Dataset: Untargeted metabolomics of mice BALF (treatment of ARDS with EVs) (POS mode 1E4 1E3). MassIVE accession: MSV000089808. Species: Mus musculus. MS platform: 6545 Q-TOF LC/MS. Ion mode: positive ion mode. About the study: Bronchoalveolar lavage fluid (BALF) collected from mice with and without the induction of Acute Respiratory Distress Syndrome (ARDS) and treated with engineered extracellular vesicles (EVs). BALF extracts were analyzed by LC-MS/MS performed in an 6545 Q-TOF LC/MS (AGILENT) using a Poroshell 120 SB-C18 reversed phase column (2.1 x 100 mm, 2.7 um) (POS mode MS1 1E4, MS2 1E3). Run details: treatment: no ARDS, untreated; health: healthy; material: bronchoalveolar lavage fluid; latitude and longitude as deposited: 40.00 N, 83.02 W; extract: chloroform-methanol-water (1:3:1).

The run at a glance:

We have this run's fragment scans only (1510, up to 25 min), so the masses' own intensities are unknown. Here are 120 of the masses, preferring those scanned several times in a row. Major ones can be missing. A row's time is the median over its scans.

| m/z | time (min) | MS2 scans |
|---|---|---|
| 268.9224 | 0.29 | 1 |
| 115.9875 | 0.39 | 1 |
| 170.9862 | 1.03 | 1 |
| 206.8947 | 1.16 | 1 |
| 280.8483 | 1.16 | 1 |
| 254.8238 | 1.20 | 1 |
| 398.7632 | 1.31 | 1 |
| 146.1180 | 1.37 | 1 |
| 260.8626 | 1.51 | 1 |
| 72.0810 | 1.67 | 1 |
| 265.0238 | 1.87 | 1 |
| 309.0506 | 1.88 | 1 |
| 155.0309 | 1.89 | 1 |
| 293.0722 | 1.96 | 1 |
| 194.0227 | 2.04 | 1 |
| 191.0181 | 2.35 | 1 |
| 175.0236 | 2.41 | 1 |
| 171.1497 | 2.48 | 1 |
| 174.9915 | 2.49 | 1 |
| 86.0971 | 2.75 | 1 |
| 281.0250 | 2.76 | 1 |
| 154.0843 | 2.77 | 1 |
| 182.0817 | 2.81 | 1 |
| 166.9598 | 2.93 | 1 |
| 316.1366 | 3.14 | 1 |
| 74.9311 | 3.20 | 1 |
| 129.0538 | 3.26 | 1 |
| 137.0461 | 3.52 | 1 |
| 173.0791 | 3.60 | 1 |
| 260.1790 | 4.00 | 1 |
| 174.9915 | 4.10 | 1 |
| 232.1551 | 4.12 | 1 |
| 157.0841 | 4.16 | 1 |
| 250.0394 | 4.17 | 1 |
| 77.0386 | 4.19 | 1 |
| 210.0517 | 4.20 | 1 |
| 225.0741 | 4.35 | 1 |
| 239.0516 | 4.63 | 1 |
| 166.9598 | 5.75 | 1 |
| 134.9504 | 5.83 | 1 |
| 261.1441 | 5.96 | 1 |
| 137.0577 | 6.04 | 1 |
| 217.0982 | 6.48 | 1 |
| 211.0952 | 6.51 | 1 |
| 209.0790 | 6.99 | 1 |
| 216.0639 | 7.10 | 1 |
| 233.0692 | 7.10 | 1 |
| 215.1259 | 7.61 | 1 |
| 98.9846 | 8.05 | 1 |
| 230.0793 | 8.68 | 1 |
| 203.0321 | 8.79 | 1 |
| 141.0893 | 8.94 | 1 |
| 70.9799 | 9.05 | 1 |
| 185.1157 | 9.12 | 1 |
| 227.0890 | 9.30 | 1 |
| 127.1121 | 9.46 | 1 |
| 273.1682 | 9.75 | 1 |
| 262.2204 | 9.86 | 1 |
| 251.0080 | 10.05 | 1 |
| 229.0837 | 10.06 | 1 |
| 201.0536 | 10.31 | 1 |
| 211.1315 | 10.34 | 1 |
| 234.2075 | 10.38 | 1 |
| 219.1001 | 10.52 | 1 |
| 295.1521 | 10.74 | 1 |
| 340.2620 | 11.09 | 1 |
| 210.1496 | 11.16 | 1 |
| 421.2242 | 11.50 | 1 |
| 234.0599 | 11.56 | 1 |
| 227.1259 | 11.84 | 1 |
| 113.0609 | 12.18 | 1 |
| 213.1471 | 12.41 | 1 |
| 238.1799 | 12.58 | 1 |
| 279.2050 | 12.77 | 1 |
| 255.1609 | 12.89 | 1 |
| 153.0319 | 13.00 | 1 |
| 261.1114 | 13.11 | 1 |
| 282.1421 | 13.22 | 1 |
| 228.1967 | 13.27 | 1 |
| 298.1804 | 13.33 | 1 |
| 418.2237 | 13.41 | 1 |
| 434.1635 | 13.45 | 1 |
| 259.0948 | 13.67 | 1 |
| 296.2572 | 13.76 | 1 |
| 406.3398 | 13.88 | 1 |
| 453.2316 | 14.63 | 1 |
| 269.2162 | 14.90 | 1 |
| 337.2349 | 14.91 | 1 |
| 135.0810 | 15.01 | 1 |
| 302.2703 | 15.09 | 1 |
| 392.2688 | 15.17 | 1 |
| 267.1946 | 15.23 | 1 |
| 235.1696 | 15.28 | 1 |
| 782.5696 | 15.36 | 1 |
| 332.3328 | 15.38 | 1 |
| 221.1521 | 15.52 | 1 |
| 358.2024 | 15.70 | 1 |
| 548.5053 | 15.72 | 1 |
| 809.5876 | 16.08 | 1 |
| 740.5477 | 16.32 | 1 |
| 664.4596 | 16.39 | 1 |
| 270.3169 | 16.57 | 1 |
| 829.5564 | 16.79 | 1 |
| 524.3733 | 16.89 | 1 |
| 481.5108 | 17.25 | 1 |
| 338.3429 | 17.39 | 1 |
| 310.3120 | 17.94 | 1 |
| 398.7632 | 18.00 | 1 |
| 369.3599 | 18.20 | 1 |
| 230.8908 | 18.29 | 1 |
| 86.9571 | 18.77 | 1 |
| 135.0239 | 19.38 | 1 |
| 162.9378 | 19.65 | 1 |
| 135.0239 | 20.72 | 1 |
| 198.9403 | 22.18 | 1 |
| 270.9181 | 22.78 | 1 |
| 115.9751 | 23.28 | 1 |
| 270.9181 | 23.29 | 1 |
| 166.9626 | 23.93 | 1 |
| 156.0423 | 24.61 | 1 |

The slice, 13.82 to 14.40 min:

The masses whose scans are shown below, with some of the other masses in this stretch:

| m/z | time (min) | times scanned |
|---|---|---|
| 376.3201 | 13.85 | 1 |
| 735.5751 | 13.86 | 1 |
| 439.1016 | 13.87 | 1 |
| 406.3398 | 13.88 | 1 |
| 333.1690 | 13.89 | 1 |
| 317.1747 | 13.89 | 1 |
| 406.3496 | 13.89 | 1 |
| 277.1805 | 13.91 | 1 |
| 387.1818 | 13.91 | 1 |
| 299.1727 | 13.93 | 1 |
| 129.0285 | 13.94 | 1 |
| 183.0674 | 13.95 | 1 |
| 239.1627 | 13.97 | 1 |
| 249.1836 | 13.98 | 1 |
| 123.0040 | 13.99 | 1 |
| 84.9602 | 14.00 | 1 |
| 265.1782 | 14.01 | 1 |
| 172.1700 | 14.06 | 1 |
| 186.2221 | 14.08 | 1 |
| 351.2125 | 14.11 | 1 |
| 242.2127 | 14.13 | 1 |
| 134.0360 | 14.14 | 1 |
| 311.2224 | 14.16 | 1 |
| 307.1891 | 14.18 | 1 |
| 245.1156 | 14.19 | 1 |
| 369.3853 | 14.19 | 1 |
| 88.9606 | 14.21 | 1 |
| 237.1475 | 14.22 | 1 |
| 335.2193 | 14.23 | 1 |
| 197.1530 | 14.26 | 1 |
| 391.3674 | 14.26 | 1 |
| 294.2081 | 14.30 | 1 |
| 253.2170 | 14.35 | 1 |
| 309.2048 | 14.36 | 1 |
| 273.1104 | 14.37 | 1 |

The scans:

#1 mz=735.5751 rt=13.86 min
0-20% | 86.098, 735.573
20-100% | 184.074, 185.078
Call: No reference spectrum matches. Candidate ion formulas, none certain: C39H79N2O10+ 0.24.

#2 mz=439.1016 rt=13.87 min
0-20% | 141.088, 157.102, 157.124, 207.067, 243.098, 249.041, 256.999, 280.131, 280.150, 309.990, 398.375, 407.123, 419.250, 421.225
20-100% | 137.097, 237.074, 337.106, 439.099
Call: Tentative composition C21H20NaO9+.
Fragment ions: m/z 439.099 C21H20NaO9+ (precursor) | m/z 249.041 C12H9O6+ | m/z 243.098 C13H16NaO3+ | m/z 237.074 C10H14NaO5+ | m/z 157.102 C12H13+ | m/z 137.097 C9H13O+

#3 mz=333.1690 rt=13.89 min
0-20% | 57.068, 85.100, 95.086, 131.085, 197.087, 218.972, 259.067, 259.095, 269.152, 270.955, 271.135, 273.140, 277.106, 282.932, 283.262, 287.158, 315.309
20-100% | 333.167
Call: Tentative composition C17H26NaO5+.

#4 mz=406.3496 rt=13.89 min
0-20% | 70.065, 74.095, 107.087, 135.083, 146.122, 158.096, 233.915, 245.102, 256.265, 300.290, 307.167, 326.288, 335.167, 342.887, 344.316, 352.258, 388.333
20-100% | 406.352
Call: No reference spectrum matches. Formula: undetermined.

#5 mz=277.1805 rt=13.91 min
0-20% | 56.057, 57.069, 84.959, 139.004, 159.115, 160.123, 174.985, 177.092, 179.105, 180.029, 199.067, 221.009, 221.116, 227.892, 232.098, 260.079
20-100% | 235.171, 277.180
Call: Tentative composition C17H25O3+.

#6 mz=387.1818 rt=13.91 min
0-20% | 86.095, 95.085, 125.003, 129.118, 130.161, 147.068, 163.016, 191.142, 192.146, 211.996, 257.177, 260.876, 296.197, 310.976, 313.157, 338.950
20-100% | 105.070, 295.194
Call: [M+H]+ of C22H26O6; best candidate, uncertain: Cc1ccc(C2OC3COC(c4ccc(C)cc4)OC3C(C(O)CO)O2)cc1.
Fragment ions: m/z 105.070 C8H9+
Structure candidates for C22H26O6 [M+H]+, most likely first: Cc1ccc(C2OC3COC(c4ccc(C)cc4)OC3C(C(O)CO)O2)cc1 (68%) | something else (32%)

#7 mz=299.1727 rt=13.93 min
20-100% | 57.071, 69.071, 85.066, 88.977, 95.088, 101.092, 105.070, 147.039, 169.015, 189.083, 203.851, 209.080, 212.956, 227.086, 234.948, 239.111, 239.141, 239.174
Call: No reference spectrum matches. Formula: undetermined.

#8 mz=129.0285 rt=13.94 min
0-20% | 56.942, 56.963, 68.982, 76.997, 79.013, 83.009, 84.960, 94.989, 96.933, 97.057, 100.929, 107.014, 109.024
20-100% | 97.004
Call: Likely inorganic or metal-containing ion. A better scan would help confirm this.

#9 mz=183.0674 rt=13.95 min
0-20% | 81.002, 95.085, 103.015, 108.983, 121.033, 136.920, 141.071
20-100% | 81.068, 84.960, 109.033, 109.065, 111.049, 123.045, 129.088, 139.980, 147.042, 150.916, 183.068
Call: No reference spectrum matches. Formula: undetermined. Precursor loses C2H4O2 to 123.045, C2H2O3 to 109.065.

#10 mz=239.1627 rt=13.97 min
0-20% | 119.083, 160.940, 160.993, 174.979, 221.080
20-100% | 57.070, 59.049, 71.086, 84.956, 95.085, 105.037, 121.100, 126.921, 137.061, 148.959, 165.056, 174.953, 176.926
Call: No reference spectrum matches. Formula: undetermined.

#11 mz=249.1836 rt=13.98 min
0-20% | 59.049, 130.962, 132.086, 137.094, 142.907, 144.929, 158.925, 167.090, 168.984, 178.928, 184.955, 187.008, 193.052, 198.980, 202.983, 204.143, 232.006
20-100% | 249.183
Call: Ion formula C14H26NaO2+; adduct and structure open. Another ion of the same compound would help confirm this.

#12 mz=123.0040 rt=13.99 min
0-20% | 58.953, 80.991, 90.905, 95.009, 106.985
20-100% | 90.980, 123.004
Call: Likely inorganic or metal-containing ion.

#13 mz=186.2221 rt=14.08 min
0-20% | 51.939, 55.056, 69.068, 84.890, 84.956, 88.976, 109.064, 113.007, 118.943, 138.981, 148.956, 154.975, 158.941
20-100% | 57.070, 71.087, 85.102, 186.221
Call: Ion formula C12H28N+; adduct and structure open. May be an in-source fragment.
Fragment ions: m/z 186.221 C12H28N+ (precursor) | m/z 85.102 C6H13+ | m/z 57.070 C4H9+

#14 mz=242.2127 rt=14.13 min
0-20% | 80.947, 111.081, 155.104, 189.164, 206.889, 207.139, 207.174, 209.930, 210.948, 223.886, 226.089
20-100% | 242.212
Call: Ion formula C14H28NO2+; adduct and structure open. A better scan would help confirm this.

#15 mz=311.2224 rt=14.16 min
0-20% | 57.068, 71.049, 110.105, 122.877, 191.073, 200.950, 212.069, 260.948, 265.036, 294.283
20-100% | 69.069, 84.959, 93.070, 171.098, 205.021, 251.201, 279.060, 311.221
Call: Tentative composition C18H31O4+. The call may need more than this one scan. Much of the strong signal is not assigned to this ion.

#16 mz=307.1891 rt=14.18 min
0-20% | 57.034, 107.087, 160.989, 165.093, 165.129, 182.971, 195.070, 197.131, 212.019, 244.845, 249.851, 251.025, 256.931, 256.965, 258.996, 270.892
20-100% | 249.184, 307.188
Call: Tentative composition C16H28NaO4+.

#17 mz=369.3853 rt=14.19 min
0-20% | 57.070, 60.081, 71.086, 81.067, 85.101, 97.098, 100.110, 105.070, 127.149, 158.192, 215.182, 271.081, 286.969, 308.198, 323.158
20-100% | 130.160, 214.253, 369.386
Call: Tentatively 1-octyl-3-tetradecylurea, CCCCCCCCCCCCCCNC(=O)NCCCCCCCC or a related isomer (C23H48N2O, [M+H]+). Likely class: Organic carbonic acids and derivatives.
Fragment ions: m/z 369.386 C23H49N2O+ (precursor) | m/z 214.253 C14H32N+ | m/z 130.160 C8H20N+ | m/z 127.149 C9H19+ | m/z 105.070 C8H9+ | m/z 85.101 C6H13+ | m/z 71.086 C5H11+ | m/z 60.081 C3H10N+ | m/z 57.070 C4H9+
Structure candidates for C23H48N2O [M+H]+, most likely first: 1-octyl-3-tetradecylurea, CCCCCCCCCCCCCCNC(=O)NCCCCCCCC (44%) | something else (56%)

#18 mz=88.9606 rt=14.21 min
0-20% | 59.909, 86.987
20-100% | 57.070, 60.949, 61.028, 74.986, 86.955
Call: Likely inorganic or metal-containing ion.

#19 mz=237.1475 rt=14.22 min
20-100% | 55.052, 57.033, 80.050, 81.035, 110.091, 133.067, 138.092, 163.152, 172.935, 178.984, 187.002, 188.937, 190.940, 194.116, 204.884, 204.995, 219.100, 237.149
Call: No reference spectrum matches. Formula: undetermined.

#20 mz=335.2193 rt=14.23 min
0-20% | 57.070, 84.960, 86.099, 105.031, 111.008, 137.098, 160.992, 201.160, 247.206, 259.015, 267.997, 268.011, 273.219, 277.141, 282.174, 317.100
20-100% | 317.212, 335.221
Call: Tentative composition C18H32NaO4+. A better scan would help confirm this.

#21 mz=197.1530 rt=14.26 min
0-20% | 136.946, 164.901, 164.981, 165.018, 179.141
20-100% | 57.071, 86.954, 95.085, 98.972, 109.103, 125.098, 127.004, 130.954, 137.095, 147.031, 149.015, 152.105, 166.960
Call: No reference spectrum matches. Formula: undetermined. Precursor loses H2O to 179.141.

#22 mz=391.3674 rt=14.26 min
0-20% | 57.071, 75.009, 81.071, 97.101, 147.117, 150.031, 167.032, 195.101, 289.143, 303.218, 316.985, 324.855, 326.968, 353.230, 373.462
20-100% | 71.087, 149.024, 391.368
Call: Tentative composition C23H48N2NaO+. Another ion of the same compound would help confirm this.

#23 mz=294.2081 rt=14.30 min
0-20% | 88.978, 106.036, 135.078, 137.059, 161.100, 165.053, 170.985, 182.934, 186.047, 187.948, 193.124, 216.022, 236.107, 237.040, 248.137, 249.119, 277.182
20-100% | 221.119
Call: Tentative composition C17H28NO3+.

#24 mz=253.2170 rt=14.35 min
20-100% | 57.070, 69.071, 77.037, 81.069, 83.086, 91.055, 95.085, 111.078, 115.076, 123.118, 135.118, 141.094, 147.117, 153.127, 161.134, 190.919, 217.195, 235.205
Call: Tentative composition C16H29O2+. A better scan would help confirm this.
Fragment ions: m/z 235.205 C16H27O+ | m/z 217.195 C16H25+ | m/z 153.127 C10H17O+ | m/z 135.118 C10H15+ | m/z 123.118 C9H15+ | m/z 115.076 C6H11O2+ | m/z 95.085 C7H11+ | m/z 83.086 C6H11+ | m/z 69.071 C5H9+ | m/z 57.070 C4H9+

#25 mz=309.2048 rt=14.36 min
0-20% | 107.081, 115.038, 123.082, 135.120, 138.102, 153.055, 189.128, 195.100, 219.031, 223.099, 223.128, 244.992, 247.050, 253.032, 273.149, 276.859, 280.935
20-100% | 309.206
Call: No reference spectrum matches. Formula: undetermined.

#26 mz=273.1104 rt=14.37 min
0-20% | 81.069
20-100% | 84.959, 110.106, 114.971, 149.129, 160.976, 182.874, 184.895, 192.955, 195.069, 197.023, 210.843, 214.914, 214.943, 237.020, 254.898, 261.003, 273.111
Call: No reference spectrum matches. Formula: undetermined.

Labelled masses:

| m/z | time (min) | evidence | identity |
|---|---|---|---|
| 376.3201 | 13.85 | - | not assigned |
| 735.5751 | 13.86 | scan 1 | not assigned |
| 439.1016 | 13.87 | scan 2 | tentatively C21H20NaO9+ |
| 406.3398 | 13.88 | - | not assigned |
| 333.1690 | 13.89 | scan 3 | tentatively C17H26NaO5+ |
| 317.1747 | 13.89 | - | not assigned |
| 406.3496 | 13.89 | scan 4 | not assigned |
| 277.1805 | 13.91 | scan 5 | tentatively C17H25O3+ |
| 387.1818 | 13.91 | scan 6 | tentatively Cc1ccc(C2OC3COC(c4ccc(C)cc4)OC3C(C(O)CO)O2)cc1, C22H26O6 [M+H]+ |
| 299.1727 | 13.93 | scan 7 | not assigned |
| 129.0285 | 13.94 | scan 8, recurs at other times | probably an inorganic or metal-containing ion (perhaps background, or a peak's tail) |
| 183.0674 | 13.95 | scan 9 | not assigned |
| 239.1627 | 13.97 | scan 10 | not assigned |
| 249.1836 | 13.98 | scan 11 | probably C14H26NaO2+ |
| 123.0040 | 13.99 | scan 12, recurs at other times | probably an inorganic or metal-containing ion (perhaps background, or a peak's tail) |
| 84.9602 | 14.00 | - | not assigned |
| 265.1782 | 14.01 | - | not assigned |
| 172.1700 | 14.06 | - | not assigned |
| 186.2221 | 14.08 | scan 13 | probably C12H28N+ |
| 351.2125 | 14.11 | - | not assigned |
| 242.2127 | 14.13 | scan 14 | probably C14H28NO2+ |
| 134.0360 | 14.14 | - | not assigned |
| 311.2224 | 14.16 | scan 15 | tentatively C18H31O4+ (the spectrum may be mixed) |
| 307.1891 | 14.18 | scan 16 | tentatively C16H28NaO4+ |
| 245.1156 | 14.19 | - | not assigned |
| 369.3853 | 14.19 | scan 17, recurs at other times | tentatively 1-octyl-3-tetradecylurea or an isomer, C23H48N2O [M+H]+, usually a lab contaminant (perhaps background, or a peak's tail) |
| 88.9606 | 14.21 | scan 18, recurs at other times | probably an inorganic or metal-containing ion (perhaps background, or a peak's tail) |
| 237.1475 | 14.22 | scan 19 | not assigned |
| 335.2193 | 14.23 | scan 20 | tentatively C18H32NaO4+ |
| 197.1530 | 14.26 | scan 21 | not assigned |
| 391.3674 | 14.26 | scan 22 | tentatively C23H48N2NaO+ |
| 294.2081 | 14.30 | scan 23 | tentatively C17H28NO3+ |
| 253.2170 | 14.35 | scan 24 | tentatively C16H29O2+ |
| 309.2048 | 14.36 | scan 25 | not assigned |
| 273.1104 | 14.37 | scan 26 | not assigned |